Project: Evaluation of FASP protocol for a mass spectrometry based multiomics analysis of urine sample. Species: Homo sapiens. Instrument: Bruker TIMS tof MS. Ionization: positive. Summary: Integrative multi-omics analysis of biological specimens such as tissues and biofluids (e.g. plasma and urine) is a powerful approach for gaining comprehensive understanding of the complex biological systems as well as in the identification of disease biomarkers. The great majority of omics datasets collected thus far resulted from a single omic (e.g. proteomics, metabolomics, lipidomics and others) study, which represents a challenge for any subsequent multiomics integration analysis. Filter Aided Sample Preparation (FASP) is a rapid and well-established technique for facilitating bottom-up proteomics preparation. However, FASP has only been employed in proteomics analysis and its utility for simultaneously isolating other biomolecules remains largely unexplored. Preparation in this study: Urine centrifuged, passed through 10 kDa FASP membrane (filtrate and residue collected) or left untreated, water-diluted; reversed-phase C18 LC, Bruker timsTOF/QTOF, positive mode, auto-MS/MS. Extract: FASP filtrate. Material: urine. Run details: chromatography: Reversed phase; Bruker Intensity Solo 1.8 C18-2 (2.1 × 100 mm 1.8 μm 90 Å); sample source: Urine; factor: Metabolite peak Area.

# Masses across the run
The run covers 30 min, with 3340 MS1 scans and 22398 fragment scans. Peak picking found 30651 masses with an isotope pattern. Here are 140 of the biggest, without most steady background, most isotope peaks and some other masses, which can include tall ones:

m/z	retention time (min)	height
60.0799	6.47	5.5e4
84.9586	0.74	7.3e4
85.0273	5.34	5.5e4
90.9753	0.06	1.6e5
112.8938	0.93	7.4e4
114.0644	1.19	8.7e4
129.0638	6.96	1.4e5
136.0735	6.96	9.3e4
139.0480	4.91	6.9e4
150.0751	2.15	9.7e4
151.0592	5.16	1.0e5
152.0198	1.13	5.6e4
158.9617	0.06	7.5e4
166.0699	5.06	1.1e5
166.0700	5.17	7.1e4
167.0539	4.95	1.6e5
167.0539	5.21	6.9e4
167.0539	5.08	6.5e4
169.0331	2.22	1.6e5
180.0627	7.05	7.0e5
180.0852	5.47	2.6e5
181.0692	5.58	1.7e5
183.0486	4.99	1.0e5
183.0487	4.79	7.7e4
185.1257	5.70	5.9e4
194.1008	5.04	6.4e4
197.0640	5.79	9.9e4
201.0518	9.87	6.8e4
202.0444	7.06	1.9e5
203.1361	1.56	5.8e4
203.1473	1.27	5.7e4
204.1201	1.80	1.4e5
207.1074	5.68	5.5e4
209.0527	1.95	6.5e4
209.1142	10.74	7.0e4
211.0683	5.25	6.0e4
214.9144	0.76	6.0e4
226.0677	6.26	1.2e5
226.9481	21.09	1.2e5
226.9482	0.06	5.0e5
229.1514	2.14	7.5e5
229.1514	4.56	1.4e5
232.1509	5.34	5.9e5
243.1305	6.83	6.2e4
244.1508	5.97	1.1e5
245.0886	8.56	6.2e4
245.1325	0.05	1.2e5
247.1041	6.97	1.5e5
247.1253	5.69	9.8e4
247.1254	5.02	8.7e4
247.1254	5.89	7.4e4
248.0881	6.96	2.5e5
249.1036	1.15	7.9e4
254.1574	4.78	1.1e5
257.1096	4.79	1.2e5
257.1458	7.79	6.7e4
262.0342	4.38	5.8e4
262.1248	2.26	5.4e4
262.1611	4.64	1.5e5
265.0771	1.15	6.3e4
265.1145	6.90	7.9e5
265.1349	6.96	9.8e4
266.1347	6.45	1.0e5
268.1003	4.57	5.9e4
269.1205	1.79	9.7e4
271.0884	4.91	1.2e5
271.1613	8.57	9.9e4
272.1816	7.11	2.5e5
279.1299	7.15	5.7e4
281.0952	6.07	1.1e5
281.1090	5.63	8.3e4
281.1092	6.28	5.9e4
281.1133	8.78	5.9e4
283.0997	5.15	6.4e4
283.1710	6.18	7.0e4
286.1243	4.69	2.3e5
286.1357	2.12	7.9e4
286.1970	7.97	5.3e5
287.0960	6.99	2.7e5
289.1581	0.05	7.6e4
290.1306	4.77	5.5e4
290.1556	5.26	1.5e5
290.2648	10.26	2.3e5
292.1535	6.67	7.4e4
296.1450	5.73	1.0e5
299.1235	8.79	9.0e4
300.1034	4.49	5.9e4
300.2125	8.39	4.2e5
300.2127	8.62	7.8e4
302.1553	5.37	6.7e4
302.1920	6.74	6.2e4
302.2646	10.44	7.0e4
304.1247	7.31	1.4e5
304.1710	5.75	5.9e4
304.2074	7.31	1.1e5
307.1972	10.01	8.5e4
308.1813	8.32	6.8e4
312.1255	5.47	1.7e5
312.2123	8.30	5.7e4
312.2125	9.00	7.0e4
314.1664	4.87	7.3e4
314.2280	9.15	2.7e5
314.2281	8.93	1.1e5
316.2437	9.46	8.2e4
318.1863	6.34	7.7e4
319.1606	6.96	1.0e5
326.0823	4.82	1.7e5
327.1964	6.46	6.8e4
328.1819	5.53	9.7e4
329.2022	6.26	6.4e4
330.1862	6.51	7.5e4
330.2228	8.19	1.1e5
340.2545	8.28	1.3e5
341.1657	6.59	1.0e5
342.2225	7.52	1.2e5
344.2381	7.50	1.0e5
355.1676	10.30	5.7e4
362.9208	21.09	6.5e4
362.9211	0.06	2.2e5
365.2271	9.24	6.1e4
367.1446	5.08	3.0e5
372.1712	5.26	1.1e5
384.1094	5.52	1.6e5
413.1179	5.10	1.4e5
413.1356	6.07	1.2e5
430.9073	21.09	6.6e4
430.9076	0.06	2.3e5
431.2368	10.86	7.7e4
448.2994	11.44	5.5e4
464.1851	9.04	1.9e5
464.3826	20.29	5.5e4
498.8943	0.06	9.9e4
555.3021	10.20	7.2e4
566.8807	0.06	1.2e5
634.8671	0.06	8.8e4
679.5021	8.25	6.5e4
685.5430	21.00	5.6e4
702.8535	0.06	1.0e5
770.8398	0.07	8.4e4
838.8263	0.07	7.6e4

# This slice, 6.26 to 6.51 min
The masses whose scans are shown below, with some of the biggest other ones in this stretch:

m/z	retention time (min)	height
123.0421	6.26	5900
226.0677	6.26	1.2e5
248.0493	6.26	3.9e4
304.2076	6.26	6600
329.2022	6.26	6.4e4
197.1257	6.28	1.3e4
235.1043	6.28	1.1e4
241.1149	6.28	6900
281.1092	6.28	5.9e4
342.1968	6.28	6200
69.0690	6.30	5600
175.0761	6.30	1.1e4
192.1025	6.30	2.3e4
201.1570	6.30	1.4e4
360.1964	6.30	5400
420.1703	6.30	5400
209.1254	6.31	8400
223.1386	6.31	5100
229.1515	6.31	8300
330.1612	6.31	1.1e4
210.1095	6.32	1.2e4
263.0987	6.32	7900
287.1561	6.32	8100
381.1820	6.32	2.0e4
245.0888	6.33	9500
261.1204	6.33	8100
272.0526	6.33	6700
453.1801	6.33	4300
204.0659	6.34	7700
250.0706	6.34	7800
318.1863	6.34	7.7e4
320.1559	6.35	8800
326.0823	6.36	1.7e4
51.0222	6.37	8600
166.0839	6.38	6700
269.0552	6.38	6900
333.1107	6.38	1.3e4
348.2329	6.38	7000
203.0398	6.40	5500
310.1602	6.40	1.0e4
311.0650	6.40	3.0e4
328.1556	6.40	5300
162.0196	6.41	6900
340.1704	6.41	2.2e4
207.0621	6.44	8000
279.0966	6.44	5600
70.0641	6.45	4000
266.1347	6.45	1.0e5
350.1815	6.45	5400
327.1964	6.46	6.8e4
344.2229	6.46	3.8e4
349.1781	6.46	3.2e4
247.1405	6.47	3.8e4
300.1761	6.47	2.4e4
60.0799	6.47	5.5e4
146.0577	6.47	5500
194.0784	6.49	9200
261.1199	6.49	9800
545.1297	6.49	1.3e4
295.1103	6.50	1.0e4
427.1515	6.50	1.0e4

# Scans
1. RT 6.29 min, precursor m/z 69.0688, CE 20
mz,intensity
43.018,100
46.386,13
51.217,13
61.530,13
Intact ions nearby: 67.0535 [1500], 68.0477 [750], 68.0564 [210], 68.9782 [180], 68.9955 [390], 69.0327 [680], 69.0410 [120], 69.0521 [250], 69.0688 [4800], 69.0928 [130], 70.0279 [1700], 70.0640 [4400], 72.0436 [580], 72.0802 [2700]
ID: Ion formula C5H9+; adduct and structure open. Possibly formed in the source. Much of the strong signal is not assigned to this ion.

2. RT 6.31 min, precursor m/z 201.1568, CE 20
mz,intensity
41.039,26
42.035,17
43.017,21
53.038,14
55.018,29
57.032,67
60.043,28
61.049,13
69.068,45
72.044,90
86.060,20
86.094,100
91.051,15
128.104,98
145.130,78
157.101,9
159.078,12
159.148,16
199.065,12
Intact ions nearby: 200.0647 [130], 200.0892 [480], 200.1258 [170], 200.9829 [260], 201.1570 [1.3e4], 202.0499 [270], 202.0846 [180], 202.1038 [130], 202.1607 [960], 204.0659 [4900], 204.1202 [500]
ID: Tentatively CCC(=O)NCCCCCNC(C)=O or a related isomer (C10H20N2O2, [M+H]+). This structure is predicted, not taken from a compound database. Likely class: Carboxylic acids and derivatives.
Peak assignments: m/z 41.039 C3H5+; m/z 42.035 C2H4N+; m/z 43.017 C2H3O+; m/z 53.038 C4H5+; m/z 55.018 C3H3O+; m/z 57.032 C3H5O+; m/z 60.043 C2H6NO+; m/z 69.068 C5H9+; m/z 72.044 C3H6NO+; m/z 86.060 C4H8NO+; m/z 86.094 C5H12N+; m/z 91.051 C2H7N2O2+; m/z 159.148 C8H19N2O+ (loss of C2H2O)

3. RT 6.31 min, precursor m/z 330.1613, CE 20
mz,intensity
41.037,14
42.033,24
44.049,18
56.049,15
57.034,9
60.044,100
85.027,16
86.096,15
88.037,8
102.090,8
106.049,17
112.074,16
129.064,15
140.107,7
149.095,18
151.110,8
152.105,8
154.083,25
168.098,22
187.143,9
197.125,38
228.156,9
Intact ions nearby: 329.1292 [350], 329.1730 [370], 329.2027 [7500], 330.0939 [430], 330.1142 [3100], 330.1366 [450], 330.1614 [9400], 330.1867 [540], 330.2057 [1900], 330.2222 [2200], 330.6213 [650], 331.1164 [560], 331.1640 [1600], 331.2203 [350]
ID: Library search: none. Formula: undetermined. Fragments with one fitting formula: 106.049 C3H8NO3+, 86.096 C5H12N+, 60.044 C2H6NO+, 57.034 C3H5O+, 56.049 C3H6N+, 44.049 C2H6N+, 42.033 C2H4N+, 41.037 C3H5+. The spectrum may be mixed.

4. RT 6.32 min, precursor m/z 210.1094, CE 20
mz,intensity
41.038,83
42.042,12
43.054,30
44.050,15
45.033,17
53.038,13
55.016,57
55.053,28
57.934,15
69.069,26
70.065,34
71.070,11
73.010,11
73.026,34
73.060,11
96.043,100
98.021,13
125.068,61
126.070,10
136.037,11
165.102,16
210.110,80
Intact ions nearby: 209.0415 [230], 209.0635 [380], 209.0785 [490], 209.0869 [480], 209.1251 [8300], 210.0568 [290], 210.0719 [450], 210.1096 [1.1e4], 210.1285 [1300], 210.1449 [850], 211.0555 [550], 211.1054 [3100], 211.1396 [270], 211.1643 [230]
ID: Ion formula C11H16NO3+; adduct and structure open. This scan alone may not settle the call.
Peak assignments: m/z 41.038 C3H5+; m/z 43.054 C3H7+; m/z 44.050 C2H6N+; m/z 45.033 C2H5O+; m/z 53.038 C4H5+; m/z 55.016 C3H3O+; m/z 55.053 C4H7+; m/z 69.069 C5H9+; m/z 70.065 C4H8N+; m/z 96.043 C5H6NO+; m/z 98.021 C4H4NO2+; m/z 136.037 C7H6NO2+ (loss of C4H10O); m/z 210.110 precursor

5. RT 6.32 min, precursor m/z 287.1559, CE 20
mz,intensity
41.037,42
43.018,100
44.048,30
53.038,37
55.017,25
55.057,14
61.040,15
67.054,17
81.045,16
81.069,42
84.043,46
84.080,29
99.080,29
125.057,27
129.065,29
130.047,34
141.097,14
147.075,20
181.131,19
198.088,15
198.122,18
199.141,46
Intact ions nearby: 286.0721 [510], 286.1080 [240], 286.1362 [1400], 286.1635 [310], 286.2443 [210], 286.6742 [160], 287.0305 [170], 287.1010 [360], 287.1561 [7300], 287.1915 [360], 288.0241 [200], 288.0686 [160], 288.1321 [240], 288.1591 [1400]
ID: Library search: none. Ranked ion formulas (unconfirmed): C13H23N2O5+, score 0.35. Precursor loses C6H10O4 to 141.097, C8H13NO5 to 84.080. Fragments with one fitting formula: 84.080 C5H10N+, 55.017 C3H3O+, 44.048 C2H6N+, 43.018 C2H3O+, 41.037 C3H5+. Possible markers: 84.080 (lysine or pipecolate immonium).

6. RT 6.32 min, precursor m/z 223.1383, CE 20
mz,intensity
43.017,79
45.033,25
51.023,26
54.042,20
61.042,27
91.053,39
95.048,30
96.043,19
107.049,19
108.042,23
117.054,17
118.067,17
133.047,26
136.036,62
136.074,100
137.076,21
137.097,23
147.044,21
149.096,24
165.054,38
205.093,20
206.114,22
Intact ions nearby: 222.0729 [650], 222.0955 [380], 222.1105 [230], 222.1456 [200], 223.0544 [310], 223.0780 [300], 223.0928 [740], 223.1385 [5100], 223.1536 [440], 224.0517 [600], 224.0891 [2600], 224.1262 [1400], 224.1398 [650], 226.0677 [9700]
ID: Elutes with scan 2, and together they fit one molecule, C10H20N2O2, as [M+H]+ there and [M+Na]+ here. So this ion is probably C10H20N2NaO2+.
Peak assignments: m/z 43.017 C2H3O+; m/z 45.033 C2H5O+; m/z 51.023 C4H3+; m/z 107.049 C7H7O+; m/z 136.036 C5H7NNaO2+ (loss of C5H13N); m/z 137.097 C9H13O+; m/z 149.096 C10H13O+; m/z 206.114 C10H17NNaO2+ (loss of NH3)

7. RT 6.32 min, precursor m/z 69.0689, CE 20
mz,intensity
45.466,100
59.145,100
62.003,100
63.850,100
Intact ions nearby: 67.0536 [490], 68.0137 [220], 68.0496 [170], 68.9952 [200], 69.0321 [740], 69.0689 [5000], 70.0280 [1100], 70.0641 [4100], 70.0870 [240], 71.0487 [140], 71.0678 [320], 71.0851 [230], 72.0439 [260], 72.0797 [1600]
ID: Comes out with scan 2, whose fragments include this mass, so it may be a piece formed before the scan. Without that clue: Ion formula C5H9+; adduct and structure open. Possibly formed in the source. Much of the strong signal is not assigned to this ion.

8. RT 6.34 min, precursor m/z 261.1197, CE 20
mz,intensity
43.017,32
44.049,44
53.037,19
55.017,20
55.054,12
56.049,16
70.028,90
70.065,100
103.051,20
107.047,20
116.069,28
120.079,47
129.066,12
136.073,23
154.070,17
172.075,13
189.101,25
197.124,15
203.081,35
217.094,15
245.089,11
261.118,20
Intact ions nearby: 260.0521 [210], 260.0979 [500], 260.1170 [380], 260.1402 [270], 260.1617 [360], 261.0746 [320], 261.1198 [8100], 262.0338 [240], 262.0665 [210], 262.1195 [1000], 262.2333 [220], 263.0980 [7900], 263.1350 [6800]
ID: Tentatively cyclo(tyrosyl-prolyl), O=C1NC(Cc2ccc(O)cc2)C(=O)N2CCCC12 or a related isomer (C14H16N2O3, [M+H]+). This scan alone may not settle the call.
Peak assignments: m/z 43.017 C2H3O+; m/z 44.049 C2H6N+; m/z 53.037 C4H5+; m/z 55.017 C3H3O+; m/z 55.054 C4H7+; m/z 56.049 C3H6N+; m/z 70.028 C3H4NO+; m/z 70.065 C4H8N+; m/z 103.051 C3H7N2O2+; m/z 107.047 C7H7O+; m/z 116.069 C5H10NO2+; m/z 120.079 C8H10N+; m/z 129.066 C5H9N2O2+; m/z 172.075 C11H10NO+ (loss of C3H7NO2); m/z 189.101 C11H13N2O+ (loss of C3H4O2); m/z 203.081 C11H11N2O2+ (loss of C3H6O); m/z 217.094 C12H13N2O2+ (loss of C2H4O); m/z 245.089 C13H13N2O3+ (loss of CH4)

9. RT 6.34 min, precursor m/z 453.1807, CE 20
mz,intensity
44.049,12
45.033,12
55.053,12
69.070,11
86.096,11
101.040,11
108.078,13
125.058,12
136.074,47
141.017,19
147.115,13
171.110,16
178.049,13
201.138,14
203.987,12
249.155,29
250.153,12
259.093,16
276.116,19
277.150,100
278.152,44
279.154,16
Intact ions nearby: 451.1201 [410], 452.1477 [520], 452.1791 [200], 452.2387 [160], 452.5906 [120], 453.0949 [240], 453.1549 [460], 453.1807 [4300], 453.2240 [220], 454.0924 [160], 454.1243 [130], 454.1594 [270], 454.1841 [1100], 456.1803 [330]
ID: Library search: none. Formula: undetermined. Precursor loses C6H8O6 to 277.150. Fragments with one fitting formula: 86.096 C5H12N+, 69.070 C5H9+, 55.053 C4H7+, 45.033 C2H5O+, 44.049 C2H6N+.

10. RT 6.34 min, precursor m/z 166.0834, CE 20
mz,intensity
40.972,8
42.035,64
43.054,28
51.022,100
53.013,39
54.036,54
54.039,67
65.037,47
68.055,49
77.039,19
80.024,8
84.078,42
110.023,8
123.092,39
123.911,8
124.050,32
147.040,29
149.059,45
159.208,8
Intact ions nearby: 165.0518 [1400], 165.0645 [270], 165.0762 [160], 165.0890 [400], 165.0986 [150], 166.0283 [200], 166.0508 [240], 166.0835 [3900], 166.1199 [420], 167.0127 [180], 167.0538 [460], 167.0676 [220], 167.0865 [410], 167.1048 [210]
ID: Ion formula probably C9H12NO2+. This scan alone may not settle the call.
Peak assignments: m/z 42.035 C2H4N+; m/z 43.054 C3H7+; m/z 51.022 C4H3+; m/z 65.037 C5H5+; m/z 77.039 C6H5+ (loss of C3H7NO2); m/z 110.023 C5H4NO2+ (loss of C4H8); m/z 149.059 C9H9O2+ (loss of NH3)

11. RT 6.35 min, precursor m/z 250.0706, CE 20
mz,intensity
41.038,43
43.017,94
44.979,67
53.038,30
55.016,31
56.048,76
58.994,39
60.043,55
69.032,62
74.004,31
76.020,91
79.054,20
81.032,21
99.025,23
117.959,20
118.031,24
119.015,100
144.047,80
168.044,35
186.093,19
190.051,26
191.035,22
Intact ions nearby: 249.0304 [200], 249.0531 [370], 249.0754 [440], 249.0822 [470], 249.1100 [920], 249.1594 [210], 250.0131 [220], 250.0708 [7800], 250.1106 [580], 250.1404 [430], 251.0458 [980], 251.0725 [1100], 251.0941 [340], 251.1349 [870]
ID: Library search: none. Ranked ion formulas (unconfirmed): C9H16NO5S+, score 0.31. Precursor loses C2H4O2 to 190.051, C5H8O4 to 118.031. Fragments with one fitting formula: 60.043 C2H6NO+, 56.048 C3H6N+, 55.016 C3H3O+, 43.017 C2H3O+, 41.038 C3H5+.

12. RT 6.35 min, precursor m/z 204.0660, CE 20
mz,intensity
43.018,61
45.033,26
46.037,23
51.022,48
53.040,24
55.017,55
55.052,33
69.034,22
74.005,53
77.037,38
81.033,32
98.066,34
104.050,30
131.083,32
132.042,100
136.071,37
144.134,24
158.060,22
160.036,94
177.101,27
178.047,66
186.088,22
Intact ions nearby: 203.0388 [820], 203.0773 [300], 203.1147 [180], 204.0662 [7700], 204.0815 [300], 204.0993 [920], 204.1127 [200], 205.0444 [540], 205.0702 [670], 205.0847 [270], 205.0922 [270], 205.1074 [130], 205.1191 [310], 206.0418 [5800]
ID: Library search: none. Formula: undetermined. Precursor loses CH2O2 to 158.060. Fragments with one fitting formula: 55.052 C4H7+, 55.017 C3H3O+, 45.033 C2H5O+, 43.018 C2H3O+.

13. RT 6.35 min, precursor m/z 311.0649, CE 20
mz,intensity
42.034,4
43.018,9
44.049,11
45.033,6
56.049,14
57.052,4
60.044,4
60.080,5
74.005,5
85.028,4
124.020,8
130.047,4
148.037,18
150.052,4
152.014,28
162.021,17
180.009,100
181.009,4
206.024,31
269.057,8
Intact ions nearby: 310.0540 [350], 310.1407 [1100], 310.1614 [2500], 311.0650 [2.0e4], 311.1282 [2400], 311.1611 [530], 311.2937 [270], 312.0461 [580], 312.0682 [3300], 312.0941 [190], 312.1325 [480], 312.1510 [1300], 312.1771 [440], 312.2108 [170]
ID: Likely formula C13H14N2O5S ([M+H]+, ion C13H15N2O5S+). Likely class: Carboxylic acids and derivatives.
Peak assignments: m/z 42.034 C2H4N+; m/z 43.018 C2H3O+; m/z 44.049 C2H6N+; m/z 45.033 C2H5O+; m/z 56.049 C3H6N+; m/z 60.044 C2H6NO+; m/z 60.080 C3H10N+; m/z 74.005 C2H4NS+; m/z 85.028 C4H5O2+; m/z 124.020 C6H6NS+; m/z 152.014 C7H6NOS+; m/z 162.021 C5H8NO3S+; m/z 269.057 C11H13N2O4S+ (loss of C2H2O)

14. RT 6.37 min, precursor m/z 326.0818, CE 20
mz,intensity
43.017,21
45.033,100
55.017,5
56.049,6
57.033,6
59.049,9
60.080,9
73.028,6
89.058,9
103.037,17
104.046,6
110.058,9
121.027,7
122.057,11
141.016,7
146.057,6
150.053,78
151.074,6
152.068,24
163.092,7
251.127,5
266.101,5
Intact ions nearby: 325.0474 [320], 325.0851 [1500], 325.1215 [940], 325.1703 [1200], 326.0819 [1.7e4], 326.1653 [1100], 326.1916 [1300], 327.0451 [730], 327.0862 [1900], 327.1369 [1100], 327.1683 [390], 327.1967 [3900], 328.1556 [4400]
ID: Ion formula probably C14H16NO8+. This scan alone may not settle the call.
Peak assignments: m/z 43.017 C2H3O+; m/z 45.033 C2H5O+; m/z 55.017 C3H3O+; m/z 56.049 C3H6N+; m/z 57.033 C3H5O+; m/z 59.049 C3H7O+; m/z 60.080 C3H10N+; m/z 73.028 C3H5O2+; m/z 89.058 C4H9O2+; m/z 103.037 C4H7O3+; m/z 110.058 C6H8NO+; m/z 121.027 C7H5O2+; m/z 141.016 C6H5O4+; m/z 150.053 C8H8NO2+; m/z 151.074 C9H11O2+; m/z 152.068 C8H10NO2+

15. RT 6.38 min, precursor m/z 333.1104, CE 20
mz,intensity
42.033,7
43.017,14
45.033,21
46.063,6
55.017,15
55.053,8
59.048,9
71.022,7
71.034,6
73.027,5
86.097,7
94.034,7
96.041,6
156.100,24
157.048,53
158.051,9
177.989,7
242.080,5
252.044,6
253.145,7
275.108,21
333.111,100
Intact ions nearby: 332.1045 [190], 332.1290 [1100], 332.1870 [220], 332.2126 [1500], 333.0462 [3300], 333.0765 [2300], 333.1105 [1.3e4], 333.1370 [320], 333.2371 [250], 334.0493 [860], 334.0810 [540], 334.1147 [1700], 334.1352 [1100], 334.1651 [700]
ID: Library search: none. Ranked ion formulas (unconfirmed): C13H21N2O6S+, score 0.08. Precursor loses HPO3 to 253.145. Fragments with one fitting formula: 86.097 C5H12N+, 73.027 C3H5O2+, 71.022 C2H3N2O+, 59.048 C3H7O+, 55.053 C4H7+, 55.017 C3H3O+, 46.063 C2H8N+, 45.033 C2H5O+, 43.017 C2H3O+, 42.033 C2H4N+.

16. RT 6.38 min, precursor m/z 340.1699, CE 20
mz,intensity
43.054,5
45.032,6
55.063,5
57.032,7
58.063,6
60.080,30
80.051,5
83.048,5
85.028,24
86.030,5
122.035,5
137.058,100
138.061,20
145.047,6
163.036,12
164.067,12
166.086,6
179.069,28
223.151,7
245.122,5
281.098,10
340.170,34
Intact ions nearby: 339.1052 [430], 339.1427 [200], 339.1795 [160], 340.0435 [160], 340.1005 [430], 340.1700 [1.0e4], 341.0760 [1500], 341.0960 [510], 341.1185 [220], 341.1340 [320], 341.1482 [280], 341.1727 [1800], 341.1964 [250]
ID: Ion formula probably C17H26NO6+. This scan alone may not settle the call.
Peak assignments: m/z 43.054 C3H7+; m/z 45.032 C2H5O+; m/z 57.032 C3H5O+; m/z 58.063 C3H8N+; m/z 60.080 C3H10N+; m/z 80.051 C5H6N+; m/z 83.048 C5H7O+; m/z 85.028 C4H5O2+; m/z 137.058 C8H9O2+; m/z 163.036 C9H7O3+; m/z 166.086 C9H12NO2+; m/z 179.069 C10H11O3+; m/z 281.098 C14H17O6+ (loss of C3H9N); m/z 340.170 precursor

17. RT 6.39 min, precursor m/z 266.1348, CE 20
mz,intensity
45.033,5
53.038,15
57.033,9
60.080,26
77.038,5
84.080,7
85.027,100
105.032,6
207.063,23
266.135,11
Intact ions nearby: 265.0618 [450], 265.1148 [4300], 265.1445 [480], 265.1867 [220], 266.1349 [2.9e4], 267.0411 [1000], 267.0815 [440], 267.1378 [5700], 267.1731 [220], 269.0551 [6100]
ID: Ion formula C14H20NO4+; adduct and structure open.
Peak assignments: m/z 45.033 C2H5O+; m/z 53.038 C4H5+; m/z 57.033 C3H5O+; m/z 60.080 C3H10N+; m/z 77.038 C6H5+; m/z 84.080 C5H10N+; m/z 85.027 C4H5O2+; m/z 105.032 C7H5O+; m/z 207.063 C11H11O4+ (loss of C3H9N); m/z 266.135 precursor

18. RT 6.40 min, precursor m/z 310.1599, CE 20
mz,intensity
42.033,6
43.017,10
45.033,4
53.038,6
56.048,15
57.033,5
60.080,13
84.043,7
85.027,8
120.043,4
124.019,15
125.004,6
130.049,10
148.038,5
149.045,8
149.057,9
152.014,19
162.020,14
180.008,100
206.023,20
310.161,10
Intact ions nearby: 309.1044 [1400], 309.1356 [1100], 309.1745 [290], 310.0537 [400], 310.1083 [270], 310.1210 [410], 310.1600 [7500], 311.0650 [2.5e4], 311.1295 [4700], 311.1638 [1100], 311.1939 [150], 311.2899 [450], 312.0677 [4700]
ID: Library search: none. Formula: undetermined. Fragments with one fitting formula: 60.080 C3H10N+, 57.033 C3H5O+, 56.048 C3H6N+, 43.017 C2H3O+, 42.033 C2H4N+.

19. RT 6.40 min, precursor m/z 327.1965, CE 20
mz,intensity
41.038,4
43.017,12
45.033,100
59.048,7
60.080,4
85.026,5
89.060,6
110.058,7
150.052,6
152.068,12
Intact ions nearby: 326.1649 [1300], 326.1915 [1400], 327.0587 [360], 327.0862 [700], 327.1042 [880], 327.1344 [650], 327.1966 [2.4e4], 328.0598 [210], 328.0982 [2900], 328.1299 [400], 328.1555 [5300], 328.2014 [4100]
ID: Likely formula C14H30O8 ([M+H]+, ion C14H31O8+). Likely class: Organooxygen compounds.
Peak assignments: m/z 41.038 C3H5+; m/z 43.017 C2H3O+; m/z 45.033 C2H5O+; m/z 59.048 C3H7O+; m/z 85.026 C4H5O2+; m/z 89.060 C4H9O2+

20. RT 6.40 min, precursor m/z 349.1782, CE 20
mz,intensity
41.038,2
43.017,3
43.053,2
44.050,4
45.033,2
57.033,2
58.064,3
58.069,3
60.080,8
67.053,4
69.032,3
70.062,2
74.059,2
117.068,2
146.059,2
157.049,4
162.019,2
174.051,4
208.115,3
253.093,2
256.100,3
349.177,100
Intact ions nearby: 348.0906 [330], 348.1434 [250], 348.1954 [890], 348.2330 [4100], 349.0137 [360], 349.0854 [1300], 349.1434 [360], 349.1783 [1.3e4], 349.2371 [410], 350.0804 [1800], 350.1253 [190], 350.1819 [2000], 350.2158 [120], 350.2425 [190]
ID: Appears at about the same time as scan 19, and the two masses fit one molecule, C14H30O8, as [M+H]+ there and [M+Na]+ here. The ion is then C14H30NaO8+.

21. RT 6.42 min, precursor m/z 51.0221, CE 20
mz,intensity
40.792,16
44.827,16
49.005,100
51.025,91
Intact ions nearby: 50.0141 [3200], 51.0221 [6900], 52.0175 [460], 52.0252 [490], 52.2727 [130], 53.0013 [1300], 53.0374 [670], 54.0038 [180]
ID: Ion formula C4H3+; adduct and structure open. Possibly formed in the source.

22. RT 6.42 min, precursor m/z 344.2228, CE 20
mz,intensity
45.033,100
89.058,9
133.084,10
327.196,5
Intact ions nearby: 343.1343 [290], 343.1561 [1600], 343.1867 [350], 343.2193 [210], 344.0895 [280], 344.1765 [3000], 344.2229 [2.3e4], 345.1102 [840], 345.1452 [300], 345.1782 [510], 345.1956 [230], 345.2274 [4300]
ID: Comes out with scan 19, and together they fit one molecule, C14H30O8, as [M+H]+ there and [M+NH4]+ here. Likely heptaethylene glycol, OCCOCCOCCOCCOCCOCCOCCO (C14H30O8, [M+NH4]+). Likely class: Organooxygen compounds.
Peak assignments: m/z 45.033 C2H5O+; m/z 89.058 C4H9O2+ from *CCOCCO; m/z 133.084 C6H13O3+ from *CCOCCOCCO; m/z 327.196 C14H31O8+ (loss of NH3)
Possible structures for C14H30O8 [M+NH4]+ (probability): heptaethylene glycol, OCCOCCOCCOCCOCCOCCOCCO: 87%; not listed: 13%

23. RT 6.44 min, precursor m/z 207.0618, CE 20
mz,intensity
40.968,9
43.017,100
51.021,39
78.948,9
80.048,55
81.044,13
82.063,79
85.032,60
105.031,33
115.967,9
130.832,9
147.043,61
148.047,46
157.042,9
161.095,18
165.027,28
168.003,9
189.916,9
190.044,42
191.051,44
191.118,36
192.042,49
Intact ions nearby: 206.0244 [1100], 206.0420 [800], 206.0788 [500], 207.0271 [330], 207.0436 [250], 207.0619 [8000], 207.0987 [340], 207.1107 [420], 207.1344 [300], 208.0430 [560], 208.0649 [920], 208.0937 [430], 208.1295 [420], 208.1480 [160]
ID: Elutes with scan 17, which has this ion among its fragments, so it may be a piece broken off in the ion source. Without that clue: Ion formula probably C11H11O4+. This scan alone may not settle the call.

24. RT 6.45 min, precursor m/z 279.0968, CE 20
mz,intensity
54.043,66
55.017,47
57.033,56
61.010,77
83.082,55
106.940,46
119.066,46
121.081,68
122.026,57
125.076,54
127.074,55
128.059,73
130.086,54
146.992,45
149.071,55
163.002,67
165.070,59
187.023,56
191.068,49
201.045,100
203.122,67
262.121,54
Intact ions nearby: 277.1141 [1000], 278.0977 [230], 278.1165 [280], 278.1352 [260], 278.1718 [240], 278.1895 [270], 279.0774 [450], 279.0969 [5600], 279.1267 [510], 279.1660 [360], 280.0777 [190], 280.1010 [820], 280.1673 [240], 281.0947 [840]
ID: Ion formula probably C13H20KO4+. Another ion of the same compound would help confirm this. Much of the strong signal is not assigned to this ion.

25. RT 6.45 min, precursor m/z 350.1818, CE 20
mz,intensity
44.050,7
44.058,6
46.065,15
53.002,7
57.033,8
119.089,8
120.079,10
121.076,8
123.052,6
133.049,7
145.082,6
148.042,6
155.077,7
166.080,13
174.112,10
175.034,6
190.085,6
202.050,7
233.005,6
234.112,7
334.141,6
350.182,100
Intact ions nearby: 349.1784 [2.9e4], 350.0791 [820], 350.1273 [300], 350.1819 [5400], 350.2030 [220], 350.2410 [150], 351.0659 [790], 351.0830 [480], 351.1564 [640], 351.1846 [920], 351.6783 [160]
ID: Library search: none. Formula: undetermined. Fragments with one fitting formula: 57.033 C3H5O+, 46.065 C2H8N+, 44.050 C2H6N+.

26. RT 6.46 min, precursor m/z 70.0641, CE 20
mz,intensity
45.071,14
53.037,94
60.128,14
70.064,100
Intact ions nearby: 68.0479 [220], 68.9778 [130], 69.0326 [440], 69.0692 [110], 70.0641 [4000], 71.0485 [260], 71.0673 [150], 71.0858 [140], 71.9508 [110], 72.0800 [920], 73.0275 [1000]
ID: Ion formula probably C4H8N+. This scan alone may not settle the call.
Peak assignments: m/z 53.037 C4H5+ (loss of NH3); m/z 70.064 precursor

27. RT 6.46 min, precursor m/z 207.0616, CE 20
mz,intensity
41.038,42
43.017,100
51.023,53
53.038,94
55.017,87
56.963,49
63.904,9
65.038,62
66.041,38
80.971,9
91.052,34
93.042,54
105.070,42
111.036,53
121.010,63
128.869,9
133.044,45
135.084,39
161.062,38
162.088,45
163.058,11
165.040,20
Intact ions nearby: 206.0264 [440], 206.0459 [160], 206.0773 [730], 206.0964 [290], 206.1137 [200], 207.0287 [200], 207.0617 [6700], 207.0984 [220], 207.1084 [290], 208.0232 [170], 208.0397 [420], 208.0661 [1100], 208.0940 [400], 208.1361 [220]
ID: Comes out with scan 17, whose fragments include this mass, so it may be a piece formed before the scan. Going by this scan only: Ion formula probably C11H11O4+. This scan alone may not settle the call.
Peak assignments: m/z 41.038 C3H5+; m/z 43.017 C2H3O+; m/z 51.023 C4H3+; m/z 53.038 C4H5+; m/z 55.017 C3H3O+; m/z 65.038 C5H5+; m/z 91.052 C7H7+; m/z 105.070 C8H9+

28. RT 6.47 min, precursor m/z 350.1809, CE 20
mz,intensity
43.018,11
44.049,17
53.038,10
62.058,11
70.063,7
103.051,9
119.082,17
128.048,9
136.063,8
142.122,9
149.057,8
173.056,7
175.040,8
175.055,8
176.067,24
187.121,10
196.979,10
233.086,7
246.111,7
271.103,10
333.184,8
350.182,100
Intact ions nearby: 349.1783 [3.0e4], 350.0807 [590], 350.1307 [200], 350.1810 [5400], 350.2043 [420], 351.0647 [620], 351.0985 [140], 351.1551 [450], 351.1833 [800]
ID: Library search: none. Formula: undetermined. Fragments with one fitting formula: 70.063 C4H8N+, 44.049 C2H6N+, 43.018 C2H3O+. Possible markers: 70.063 (proline immonium).

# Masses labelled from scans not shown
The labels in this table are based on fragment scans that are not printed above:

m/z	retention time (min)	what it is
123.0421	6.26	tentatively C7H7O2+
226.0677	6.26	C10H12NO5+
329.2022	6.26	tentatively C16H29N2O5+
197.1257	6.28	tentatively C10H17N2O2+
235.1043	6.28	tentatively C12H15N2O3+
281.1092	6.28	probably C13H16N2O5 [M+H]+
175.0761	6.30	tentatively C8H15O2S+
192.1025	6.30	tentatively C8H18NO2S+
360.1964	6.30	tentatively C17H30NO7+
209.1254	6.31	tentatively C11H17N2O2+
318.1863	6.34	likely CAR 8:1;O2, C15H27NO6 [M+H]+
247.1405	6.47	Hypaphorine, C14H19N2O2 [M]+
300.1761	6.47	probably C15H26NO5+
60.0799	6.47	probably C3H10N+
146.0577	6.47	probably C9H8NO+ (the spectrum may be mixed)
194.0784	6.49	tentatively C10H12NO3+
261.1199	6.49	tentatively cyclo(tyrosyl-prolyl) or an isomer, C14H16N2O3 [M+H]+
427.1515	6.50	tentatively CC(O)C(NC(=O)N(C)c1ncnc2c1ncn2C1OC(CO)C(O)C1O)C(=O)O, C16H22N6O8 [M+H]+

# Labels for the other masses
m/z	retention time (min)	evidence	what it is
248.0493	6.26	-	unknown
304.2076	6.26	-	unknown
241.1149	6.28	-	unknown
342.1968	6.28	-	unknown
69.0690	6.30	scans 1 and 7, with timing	C5H9+, probably an in-source fragment of the molecule that gives 201.1570 (tentatively CCC(=O)NCCCCCNC(C)=O or an isomer)
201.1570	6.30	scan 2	tentatively CCC(=O)NCCCCCNC(C)=O or an isomer, C10H20N2O2 [M+H]+
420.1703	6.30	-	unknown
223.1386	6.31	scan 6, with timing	probably [M+Na]+ of the molecule that gives 201.1570 (tentatively CCC(=O)NCCCCCNC(C)=O or an isomer)
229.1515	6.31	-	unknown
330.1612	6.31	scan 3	unknown
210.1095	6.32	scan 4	probably C11H16NO3+
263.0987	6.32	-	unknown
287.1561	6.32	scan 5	unknown
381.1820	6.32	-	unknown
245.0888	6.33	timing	probably an in-source fragment of the molecule that gives 261.1204 (tentatively cyclo(tyrosyl-prolyl) or an isomer)
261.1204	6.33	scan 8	tentatively cyclo(tyrosyl-prolyl) or an isomer, C14H16N2O3 [M+H]+
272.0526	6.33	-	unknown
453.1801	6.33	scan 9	unknown
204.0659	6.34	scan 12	unknown
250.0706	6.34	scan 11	unknown
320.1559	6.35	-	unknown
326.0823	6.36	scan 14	tentatively C14H16NO8+
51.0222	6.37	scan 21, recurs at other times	probably C4H3+ (perhaps background, or a peak's tail)
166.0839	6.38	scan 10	tentatively C9H12NO2+
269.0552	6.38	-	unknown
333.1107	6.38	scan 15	unknown
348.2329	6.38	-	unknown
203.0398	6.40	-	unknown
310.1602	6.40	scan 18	unknown
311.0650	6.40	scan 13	probably C13H14N2O5S [M+H]+
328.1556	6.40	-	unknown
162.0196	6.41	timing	probably an in-source fragment of the molecule that gives 311.0650 (C13H14N2O5S)
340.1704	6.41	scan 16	tentatively C17H26NO6+
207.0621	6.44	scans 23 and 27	tentatively C11H11O4+
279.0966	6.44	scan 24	tentatively C13H20KO4+ (the spectrum may be mixed)
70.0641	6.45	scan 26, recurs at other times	tentatively C4H8N+ (perhaps background, or a peak's tail)
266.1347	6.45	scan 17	C14H20NO4+
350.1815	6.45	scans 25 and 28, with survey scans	probably an isotope peak of 349.1781
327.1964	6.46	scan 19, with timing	probably [M+H]+ of the molecule that gives 344.2229 (likely heptaethylene glycol), usually a lab contaminant
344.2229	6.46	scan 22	likely heptaethylene glycol, C14H30O8 [M+NH4]+, usually a lab contaminant
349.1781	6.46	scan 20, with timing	probably [M+Na]+ of the molecule that gives 344.2229 (likely heptaethylene glycol), usually a lab contaminant
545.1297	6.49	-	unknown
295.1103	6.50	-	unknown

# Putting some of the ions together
- At 6.30 min, 3 masses probably come from one molecule, tentatively CCC(=O)NCCCCCNC(C)=O or an isomer (C10H20N2O2): 201.1570 [M+H]+, 223.1386 [M+Na]+ and 69.0690 fragment.
- At 6.33 min, 2 masses probably come from one molecule, tentatively cyclo(tyrosyl-prolyl) or an isomer (C14H16N2O3): 261.1204 [M+H]+ and 245.0888 fragment.
- At 6.40 min, 2 masses probably come from one molecule, C13H14N2O5S: 311.0650 [M+H]+ and 162.0196 fragment.
- At 6.46 min, 3 masses probably come from one molecule, likely heptaethylene glycol (C14H30O8), usually a lab contaminant: 344.2229 [M+NH4]+, 327.1964 [M+H]+ and 349.1781 [M+Na]+.